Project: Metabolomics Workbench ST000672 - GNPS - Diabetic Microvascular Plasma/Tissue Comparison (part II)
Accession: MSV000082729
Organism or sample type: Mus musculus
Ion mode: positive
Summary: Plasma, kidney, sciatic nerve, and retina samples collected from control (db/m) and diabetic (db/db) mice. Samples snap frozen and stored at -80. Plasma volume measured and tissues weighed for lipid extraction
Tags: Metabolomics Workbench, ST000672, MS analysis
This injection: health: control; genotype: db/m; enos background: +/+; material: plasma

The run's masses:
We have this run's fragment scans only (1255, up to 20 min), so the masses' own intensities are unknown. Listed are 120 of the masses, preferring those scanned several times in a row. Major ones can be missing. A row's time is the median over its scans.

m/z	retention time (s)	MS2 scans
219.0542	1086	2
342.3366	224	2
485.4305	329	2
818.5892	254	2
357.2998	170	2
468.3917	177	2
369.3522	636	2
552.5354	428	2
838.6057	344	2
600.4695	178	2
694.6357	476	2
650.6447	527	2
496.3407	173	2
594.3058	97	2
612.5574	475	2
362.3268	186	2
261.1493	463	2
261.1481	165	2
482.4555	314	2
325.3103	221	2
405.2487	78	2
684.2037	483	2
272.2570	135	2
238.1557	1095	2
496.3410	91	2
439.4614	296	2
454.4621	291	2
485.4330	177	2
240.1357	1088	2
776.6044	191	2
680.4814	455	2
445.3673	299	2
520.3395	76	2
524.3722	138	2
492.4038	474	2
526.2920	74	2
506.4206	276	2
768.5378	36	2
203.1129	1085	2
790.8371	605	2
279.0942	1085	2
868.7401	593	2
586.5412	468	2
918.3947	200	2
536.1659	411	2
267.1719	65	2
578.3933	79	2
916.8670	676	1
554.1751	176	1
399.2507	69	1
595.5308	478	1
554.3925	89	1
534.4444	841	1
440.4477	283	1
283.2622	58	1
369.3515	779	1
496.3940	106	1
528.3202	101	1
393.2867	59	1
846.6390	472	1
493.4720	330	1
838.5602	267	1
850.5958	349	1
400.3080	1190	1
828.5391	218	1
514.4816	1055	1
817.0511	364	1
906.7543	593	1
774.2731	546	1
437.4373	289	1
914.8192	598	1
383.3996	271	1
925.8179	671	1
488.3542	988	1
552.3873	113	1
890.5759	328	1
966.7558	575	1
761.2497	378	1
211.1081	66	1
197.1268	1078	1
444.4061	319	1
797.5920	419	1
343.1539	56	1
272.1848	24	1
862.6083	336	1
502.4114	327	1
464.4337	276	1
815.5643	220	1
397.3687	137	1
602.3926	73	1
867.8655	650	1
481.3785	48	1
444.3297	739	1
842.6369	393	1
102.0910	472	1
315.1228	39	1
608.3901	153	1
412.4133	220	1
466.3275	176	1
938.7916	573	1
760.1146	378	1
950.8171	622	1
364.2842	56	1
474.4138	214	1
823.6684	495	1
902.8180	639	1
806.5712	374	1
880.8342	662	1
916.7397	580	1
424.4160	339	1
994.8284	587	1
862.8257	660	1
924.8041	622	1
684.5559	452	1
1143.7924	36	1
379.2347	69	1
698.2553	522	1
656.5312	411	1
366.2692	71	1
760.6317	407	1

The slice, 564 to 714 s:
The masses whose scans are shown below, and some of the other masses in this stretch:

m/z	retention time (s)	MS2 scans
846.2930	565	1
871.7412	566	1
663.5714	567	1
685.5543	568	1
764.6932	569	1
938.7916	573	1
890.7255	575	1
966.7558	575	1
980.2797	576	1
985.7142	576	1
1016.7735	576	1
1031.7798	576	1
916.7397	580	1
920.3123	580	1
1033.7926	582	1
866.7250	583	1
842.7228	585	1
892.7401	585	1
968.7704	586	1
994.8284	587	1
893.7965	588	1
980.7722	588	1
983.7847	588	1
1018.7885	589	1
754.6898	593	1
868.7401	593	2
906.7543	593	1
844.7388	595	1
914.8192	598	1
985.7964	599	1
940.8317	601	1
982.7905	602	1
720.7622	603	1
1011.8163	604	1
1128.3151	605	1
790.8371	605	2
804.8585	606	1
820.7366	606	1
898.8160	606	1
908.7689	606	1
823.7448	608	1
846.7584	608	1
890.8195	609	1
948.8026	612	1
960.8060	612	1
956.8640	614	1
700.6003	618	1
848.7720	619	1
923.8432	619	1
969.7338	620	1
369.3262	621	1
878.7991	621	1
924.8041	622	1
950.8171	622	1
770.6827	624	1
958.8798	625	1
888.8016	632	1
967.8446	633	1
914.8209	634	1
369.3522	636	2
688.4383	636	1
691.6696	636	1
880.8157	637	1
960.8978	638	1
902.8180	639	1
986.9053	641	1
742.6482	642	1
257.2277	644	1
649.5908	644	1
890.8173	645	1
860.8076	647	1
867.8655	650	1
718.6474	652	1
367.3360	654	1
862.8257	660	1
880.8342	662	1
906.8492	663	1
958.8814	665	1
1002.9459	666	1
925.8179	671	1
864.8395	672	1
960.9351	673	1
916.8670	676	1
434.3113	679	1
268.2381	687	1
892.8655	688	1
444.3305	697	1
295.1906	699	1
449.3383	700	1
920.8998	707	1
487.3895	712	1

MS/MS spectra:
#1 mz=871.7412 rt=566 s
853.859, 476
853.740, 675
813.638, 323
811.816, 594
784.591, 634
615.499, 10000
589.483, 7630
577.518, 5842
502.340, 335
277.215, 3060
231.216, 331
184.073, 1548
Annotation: Tentative composition C55H99O7+.
Fragment ions: m/z 615.499 C39H67O5+; m/z 589.483 C37H65O5+; m/z 577.518 C37H69O4+

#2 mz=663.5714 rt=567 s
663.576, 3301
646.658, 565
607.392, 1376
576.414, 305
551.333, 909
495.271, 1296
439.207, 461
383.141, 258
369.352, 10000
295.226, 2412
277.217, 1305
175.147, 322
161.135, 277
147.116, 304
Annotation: Ion formula C45H75O3+; adduct and structure open. Another ion of the same compound would help confirm this. Confidence 0.97.
Fragment ions: m/z 663.576 C45H75O3+ (precursor); m/z 369.352 C27H45+; m/z 295.226 C18H31O3+; m/z 277.217 C18H29O2+

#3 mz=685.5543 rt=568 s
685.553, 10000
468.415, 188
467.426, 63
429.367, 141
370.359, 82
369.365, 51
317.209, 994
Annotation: Tentative composition C45H74NaO3+. Confidence 0.57.
Possible structures for C45H74O3 [M+Na]+ (probability): CCCc1oc(CCCCCCCCC(=O)OC2CCC3(C)C(=CCC4C3CCC3(C)C(C(C)CCCC(C)C)CCC43)C2)c(C)c1C, p=0.16; CCCCCc1oc(CCCCCCC(=O)OC2CCC3(C)C(=CCC4C3CCC3(C)C(C(C)CCCC(C)C)CCC43)C2)c(C)c1C, p=0.05; something else, p=0.79
Fragment ions: m/z 685.553 C45H74NaO3+ (precursor); m/z 317.209 C18H30NaO3+

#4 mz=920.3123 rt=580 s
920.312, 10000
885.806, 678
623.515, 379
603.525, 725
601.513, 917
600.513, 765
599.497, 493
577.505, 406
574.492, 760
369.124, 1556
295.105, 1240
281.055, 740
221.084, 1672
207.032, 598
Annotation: Reads as siloxane background ion. A better scan would help confirm this. Confidence 0.93.

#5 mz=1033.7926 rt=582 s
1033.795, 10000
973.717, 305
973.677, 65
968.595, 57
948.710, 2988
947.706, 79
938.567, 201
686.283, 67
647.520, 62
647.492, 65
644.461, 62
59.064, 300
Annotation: Tentative composition C67H105N2O6+. Another ion of the same compound would help confirm this. Confidence 0.78.
Fragment ions: m/z 1033.795 C67H105N2O6+ (precursor); m/z 973.717 C64H95NO6+•; m/z 948.710 C62H94NO6+ loss of C5H11N

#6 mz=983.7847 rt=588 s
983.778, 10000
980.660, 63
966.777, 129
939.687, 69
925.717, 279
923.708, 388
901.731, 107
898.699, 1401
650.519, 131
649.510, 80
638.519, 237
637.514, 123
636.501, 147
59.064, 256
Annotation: Tentative composition C63H103N2O6+. Another ion of the same compound would help confirm this. Confidence 0.74.
Fragment ions: m/z 983.778 C63H103N2O6+ (precursor); m/z 925.717 C60H95NO6+•; m/z 923.708 C60H93NO6+•; m/z 901.731 C59H97O6+ loss of C4H6N2; m/z 898.699 C58H92NO6+ loss of C5H11N; m/z 650.519 C42H68NO4+; m/z 649.510 C45H65N2O+; m/z 636.501 C41H66NO4+

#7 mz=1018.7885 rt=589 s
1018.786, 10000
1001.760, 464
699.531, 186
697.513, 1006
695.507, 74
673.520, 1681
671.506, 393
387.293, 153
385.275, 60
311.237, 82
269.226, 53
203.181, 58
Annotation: Tentative composition C67H104NO6+. Confidence 0.85.
Fragment ions: m/z 1018.786 C67H104NO6+ (precursor); m/z 1001.760 C67H101O6+ loss of NH3; m/z 697.513 C46H67NO4+•; m/z 695.507 C47H67O4+; m/z 673.520 C45H69O4+; m/z 671.506 C45H67O4+; m/z 387.293 C25H39O3+; m/z 311.237 C22H31O+

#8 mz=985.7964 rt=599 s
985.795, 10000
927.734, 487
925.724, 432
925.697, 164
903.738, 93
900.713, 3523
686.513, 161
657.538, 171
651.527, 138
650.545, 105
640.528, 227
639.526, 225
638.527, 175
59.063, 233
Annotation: Tentative composition C63H105N2O6+. Another ion of the same compound would help confirm this. Confidence 0.65.
Fragment ions: m/z 985.795 C63H105N2O6+ (precursor); m/z 927.734 C60H97NO6+•; m/z 925.724 C60H95NO6+•; m/z 900.713 C58H94NO6+ loss of C5H11N; m/z 686.513 C45H68NO4+; m/z 657.538 C44H69N2O2+; m/z 640.528 C41H70NO4+; m/z 639.526 C44H67N2O+

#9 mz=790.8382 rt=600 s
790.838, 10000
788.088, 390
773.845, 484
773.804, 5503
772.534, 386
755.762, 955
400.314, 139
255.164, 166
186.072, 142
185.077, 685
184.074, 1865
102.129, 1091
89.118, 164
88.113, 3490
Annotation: Low-mass fragments fit 102.129 C6H16N+, 88.113 C5H14N+.

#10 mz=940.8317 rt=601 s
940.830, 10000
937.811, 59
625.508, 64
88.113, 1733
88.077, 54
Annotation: Tentative composition C60H110NO6+. Confidence 0.74.

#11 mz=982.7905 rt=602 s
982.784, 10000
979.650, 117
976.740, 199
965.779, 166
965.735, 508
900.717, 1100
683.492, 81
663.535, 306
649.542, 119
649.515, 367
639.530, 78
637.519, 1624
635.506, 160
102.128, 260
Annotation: Tentative composition C64H104NO6+. Confidence 0.80. Likely class: Glycerolipids.
Fragment ions: m/z 982.784 C64H104NO6+ (precursor); m/z 900.717 C58H94NO6+ loss of C6H10; m/z 663.535 C44H71O4+; m/z 649.542 C40H73O6+; m/z 637.519 C42H69O4+; m/z 635.506 C42H67O4+

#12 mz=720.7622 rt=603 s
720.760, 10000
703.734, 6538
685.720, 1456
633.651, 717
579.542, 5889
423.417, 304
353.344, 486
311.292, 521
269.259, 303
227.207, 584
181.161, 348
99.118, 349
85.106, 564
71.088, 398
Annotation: Tentative composition C48H98NO2+. Confidence 0.51.
Fragment ions: m/z 720.760 C48H98NO2+ (precursor); m/z 703.734 C48H95O2+ loss of NH3; m/z 685.720 C48H93O+ loss of H2O + NH3; m/z 353.344 C23H45O2+

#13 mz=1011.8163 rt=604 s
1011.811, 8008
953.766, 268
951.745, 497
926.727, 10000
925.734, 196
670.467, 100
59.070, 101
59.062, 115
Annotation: Tentative composition C65H107N2O6+. Another ion of the same compound would help confirm this. Confidence 0.87.
Fragment ions: m/z 1011.811 C65H107N2O6+ (precursor); m/z 951.745 C63H99O6+ loss of C2H8N2; m/z 926.727 C60H96NO6+ loss of C5H11N

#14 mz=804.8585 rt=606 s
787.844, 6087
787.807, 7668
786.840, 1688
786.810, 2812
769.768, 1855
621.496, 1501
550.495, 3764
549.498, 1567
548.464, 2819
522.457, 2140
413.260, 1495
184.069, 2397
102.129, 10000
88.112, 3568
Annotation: Low-mass fragments fit 102.129 C6H16N+, 88.112 C5H14N+.

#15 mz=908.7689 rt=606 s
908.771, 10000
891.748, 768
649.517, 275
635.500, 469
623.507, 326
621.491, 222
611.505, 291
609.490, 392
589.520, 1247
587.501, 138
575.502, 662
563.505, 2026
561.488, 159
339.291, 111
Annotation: Lipid: TG 55:7 (C58H98O6, [M+NH4]+).
Fragment ions: m/z 908.771 C58H102NO6+ (precursor); m/z 891.748 C58H99O6+ loss of NH3; m/z 649.517 C43H69O4+; m/z 623.507 C41H67O4+; m/z 621.491 C41H65O4+; m/z 611.505 C40H67O4+; m/z 609.490 C40H65O4+; m/z 589.520 C38H69O4+; m/z 575.502 C37H67O4+; m/z 563.505 C36H67O4+; m/z 561.488 C36H65O4+; m/z 339.291 C21H39O3+

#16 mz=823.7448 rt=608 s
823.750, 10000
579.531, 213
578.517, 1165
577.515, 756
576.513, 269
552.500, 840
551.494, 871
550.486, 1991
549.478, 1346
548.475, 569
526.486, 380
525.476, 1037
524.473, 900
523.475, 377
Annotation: Tentative composition C50H99N2O6+. Confidence 0.58.
Fragment ions: m/z 823.750 C50H99N2O6+ (precursor); m/z 578.517 C36H68NO4+; m/z 577.515 C32H69N2O6+; m/z 552.500 C34H66NO4+; m/z 550.486 C34H64NO4+; m/z 549.478 C34H63NO4+•; m/z 526.486 C32H64NO4+; m/z 523.475 C33H63O4+

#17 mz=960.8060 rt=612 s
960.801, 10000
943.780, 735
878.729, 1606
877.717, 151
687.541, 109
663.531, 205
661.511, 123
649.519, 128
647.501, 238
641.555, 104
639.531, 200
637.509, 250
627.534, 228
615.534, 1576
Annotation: Tentative composition C62H106NO6+. Confidence 0.69.
Fragment ions: m/z 960.801 C62H106NO6+ (precursor); m/z 943.780 C62H103O6+ loss of NH3; m/z 878.729 C56H96NO6+ loss of C6H10; m/z 687.541 C46H71O4+; m/z 649.519 C43H69O4+; m/z 641.555 C42H73O4+; m/z 637.509 C41H67NO4+•; m/z 627.534 C41H71O4+; m/z 615.534 C40H71O4+

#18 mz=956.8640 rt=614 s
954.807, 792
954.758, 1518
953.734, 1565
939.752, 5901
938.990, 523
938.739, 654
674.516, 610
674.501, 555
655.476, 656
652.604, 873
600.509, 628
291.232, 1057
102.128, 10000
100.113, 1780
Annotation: Tentative composition C61H114NO6+. The call may need more than this one scan. Confidence 0.70.
Fragment ions: m/z 652.604 C44H78NO2+; m/z 291.232 C19H31O2+

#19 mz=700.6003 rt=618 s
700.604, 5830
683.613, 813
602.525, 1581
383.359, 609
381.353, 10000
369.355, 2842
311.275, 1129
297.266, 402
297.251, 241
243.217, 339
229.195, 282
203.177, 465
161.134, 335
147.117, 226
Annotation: Tentatively CCC=CCC=CCC=CCC=CCC=CCCCC(=O)OC1CCC2(C)C(=CCC3C2CCC2(C)C(C(C)C=CC(C)C(C)C)CCC32)C1 or a related isomer (C48H74O2, [M+NH4]+). Confidence 0.57.
Fragment ions: m/z 700.604 C48H78NO2+ (precursor); m/z 381.353 C28H45+; m/z 369.355 C27H45+; m/z 311.275 C23H35+

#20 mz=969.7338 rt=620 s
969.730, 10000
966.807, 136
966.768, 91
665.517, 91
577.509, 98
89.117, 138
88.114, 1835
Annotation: Tentative composition C61H102KO6+. Another ion of the same compound would help confirm this.

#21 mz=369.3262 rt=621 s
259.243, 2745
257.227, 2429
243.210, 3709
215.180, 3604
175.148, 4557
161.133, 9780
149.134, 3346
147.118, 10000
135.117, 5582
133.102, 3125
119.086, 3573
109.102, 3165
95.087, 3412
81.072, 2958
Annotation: Low-mass fragments fit 161.133 C12H17+, 149.134 C11H17+, 147.118 C11H15+, 135.117 C10H15+, 133.102 C10H13+, 119.086 C9H11+, 109.102 C8H13+, 95.087 C7H11+.

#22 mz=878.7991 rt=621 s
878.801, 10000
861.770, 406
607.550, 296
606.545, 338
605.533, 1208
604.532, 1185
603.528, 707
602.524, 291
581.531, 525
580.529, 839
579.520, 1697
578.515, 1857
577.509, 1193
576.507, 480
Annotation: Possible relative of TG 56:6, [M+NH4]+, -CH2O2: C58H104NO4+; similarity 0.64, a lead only.

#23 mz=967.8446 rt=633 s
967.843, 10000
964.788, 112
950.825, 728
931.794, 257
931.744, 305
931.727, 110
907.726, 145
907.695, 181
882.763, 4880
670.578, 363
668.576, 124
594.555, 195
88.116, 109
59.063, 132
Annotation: Tentative composition C61H111N2O6+. Another ion of the same compound would help confirm this. Confidence 0.71.
Fragment ions: m/z 967.843 C61H111N2O6+ (precursor); m/z 950.825 C61H108NO6+ loss of NH3; m/z 882.763 C56H100NO6+ loss of C5H11N; m/z 670.578 C43H76NO4+

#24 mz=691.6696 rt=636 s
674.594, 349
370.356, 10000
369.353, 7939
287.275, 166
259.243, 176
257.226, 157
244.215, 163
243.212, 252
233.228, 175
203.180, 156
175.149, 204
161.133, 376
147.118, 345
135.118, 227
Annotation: Ranked ion formulas (unconfirmed): C44H87N2O3+, score 0.16.

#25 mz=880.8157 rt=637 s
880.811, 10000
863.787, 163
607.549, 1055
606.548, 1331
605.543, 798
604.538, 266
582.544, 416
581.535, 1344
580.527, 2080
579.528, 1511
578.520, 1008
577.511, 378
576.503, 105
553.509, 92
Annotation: Tentative composition C55H108NO6+. What was isolated is the M+2 isotope of that ion. Confidence 0.50.

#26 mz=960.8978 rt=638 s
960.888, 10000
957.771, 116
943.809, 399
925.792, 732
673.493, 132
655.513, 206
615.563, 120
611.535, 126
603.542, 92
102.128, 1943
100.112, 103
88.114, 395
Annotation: Low-mass fragments fit 102.128 C6H16N+, 100.112 C6H14N+.

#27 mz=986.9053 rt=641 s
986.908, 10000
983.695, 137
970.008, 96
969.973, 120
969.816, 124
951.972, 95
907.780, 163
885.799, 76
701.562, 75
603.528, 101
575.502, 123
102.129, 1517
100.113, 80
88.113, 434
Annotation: Tentative composition C63H120NO6+. Confidence 0.77.
Fragment ions: m/z 986.908 C63H120NO6+ (precursor); m/z 885.799 C57H105O6+ loss of C6H15N; m/z 575.502 C37H67O4+

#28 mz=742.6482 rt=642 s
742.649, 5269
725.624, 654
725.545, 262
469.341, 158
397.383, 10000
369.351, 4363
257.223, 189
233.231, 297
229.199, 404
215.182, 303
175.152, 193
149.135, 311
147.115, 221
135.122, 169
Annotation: C51H84NO2+; most likely C51H80O2 as [M+NH4]+. No structure assigned. A better scan would help confirm this. Confidence 0.79.
Fragment ions: m/z 742.649 C51H84NO2+ (precursor); m/z 725.624 C51H81O2+ loss of NH3; m/z 397.383 C29H49+; m/z 369.351 C27H45+

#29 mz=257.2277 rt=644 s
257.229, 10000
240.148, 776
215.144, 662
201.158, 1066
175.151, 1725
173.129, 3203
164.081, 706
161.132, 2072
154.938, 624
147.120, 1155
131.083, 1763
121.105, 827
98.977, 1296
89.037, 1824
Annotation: Tentative composition C19H29+. A better scan would help confirm this.

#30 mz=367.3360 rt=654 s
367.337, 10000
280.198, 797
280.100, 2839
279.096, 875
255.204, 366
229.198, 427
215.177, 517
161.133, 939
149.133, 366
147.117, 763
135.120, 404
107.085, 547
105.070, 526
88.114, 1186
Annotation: Low-mass fragments fit 161.133 C12H17+, 149.133 C11H17+, 147.117 C11H15+, 105.070 C8H9+.

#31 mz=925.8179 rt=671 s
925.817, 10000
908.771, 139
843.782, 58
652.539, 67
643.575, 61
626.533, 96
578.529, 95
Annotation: Ion formula C58H110NaO6+; adduct and structure open. Another ion of the same compound would help confirm this.

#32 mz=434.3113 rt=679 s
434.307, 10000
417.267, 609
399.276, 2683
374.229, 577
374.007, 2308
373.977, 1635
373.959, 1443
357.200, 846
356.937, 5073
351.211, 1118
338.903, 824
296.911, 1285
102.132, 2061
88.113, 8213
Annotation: Neutral losses: H2O + NH3 to 399.276. Low-mass fragments fit 88.113 C5H14N+.

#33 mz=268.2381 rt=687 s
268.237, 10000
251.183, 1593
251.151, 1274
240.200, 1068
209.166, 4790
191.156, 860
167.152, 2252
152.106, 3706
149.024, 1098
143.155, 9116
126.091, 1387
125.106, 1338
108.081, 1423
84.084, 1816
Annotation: Ranked ion formulas (unconfirmed): C15H30N3O+, score 0.15. Low-mass fragments fit 143.155 C8H19N2+, 108.081 C7H10N+.

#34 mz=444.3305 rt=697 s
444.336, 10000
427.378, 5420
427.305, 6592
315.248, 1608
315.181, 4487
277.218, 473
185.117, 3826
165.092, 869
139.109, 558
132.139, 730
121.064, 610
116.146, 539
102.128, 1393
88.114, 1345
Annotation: Tentative composition C24H46NO6+. The call may need more than this one scan. Confidence 0.58.
Fragment ions: m/z 444.336 C24H46NO6+ (precursor); m/z 427.305 C24H43O6+ loss of NH3; m/z 315.181 C16H27O6+ loss of C8H19N; m/z 185.117 C10H17O3+; m/z 165.092 C10H13O2+

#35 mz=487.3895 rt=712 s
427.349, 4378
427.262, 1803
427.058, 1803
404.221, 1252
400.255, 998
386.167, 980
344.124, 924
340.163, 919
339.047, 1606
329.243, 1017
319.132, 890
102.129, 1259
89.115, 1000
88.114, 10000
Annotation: Tentative composition C30H51N2O3+.

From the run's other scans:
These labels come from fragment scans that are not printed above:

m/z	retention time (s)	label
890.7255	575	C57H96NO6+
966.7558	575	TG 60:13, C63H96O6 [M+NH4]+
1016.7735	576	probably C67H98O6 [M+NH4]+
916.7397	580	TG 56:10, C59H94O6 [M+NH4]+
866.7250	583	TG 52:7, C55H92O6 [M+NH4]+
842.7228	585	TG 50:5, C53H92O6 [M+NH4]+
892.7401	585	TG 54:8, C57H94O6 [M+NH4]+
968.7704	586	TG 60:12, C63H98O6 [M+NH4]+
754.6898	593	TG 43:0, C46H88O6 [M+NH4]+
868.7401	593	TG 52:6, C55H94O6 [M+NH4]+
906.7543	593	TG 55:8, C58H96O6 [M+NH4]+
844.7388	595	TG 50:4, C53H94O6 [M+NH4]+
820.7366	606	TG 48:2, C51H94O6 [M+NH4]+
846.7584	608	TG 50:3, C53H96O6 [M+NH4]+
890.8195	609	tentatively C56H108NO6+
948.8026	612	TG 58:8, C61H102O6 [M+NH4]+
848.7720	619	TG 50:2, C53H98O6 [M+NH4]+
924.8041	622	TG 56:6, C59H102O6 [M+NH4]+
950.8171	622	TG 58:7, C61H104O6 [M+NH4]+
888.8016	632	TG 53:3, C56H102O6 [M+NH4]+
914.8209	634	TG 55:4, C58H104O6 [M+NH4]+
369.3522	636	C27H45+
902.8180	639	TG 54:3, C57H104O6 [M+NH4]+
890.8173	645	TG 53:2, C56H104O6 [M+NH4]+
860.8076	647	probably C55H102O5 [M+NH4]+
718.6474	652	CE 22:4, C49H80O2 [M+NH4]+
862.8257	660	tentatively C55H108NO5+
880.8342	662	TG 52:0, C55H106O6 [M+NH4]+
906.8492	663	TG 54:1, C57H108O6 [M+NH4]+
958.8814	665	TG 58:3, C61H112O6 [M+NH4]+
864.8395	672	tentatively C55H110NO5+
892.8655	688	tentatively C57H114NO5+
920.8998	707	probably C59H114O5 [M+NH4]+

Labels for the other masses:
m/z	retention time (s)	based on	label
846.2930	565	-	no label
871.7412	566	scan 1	tentatively C55H99O7+
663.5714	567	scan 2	probably C45H75O3+
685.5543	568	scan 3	tentatively C45H74NaO3+
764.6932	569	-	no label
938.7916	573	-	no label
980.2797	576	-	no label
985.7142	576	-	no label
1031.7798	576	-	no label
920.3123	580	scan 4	probably a siloxane background ion
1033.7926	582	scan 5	tentatively C67H105N2O6+
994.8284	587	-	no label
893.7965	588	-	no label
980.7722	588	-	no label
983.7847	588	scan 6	tentatively C63H103N2O6+
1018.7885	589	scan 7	tentatively C67H104NO6+
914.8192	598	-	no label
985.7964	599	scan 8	tentatively C63H105N2O6+
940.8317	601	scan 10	tentatively C60H110NO6+
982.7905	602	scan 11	tentatively C64H104NO6+
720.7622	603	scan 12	tentatively C48H98NO2+
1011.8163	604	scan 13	tentatively C65H107N2O6+
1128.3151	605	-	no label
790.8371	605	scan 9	no label
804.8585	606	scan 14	no label
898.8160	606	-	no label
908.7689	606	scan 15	TG 55:7, C58H98O6 [M+NH4]+
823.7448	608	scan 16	tentatively C50H99N2O6+
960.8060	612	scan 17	tentatively C62H106NO6+
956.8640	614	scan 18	tentatively C61H114NO6+
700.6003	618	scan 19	tentatively CCC=CCC=CCC=CCC=CCC=CCCCC(=O)OC1CCC2(C)C(=CCC3C2CCC2(C)C(C(C)C=CC(C)C(C)C)CCC32)C1 or an isomer, C48H74O2 [M+NH4]+
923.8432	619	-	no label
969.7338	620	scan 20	tentatively C61H102KO6+
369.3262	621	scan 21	no label
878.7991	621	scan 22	no label
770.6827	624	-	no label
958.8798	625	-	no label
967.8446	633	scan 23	tentatively C61H111N2O6+
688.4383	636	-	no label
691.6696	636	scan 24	no label
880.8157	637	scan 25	perhaps an isotope peak of C55H108NO6+
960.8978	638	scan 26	no label
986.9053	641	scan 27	tentatively C63H120NO6+
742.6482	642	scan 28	probably C51H80O2 [M+NH4]+
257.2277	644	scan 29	tentatively C19H29+
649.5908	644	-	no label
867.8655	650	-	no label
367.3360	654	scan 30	no label
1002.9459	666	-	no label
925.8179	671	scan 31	probably C58H110NaO6+
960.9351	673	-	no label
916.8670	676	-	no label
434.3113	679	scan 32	no label
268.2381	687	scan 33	no label
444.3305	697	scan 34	tentatively C24H46NO6+
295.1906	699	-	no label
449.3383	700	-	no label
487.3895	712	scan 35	tentatively C30H51N2O3+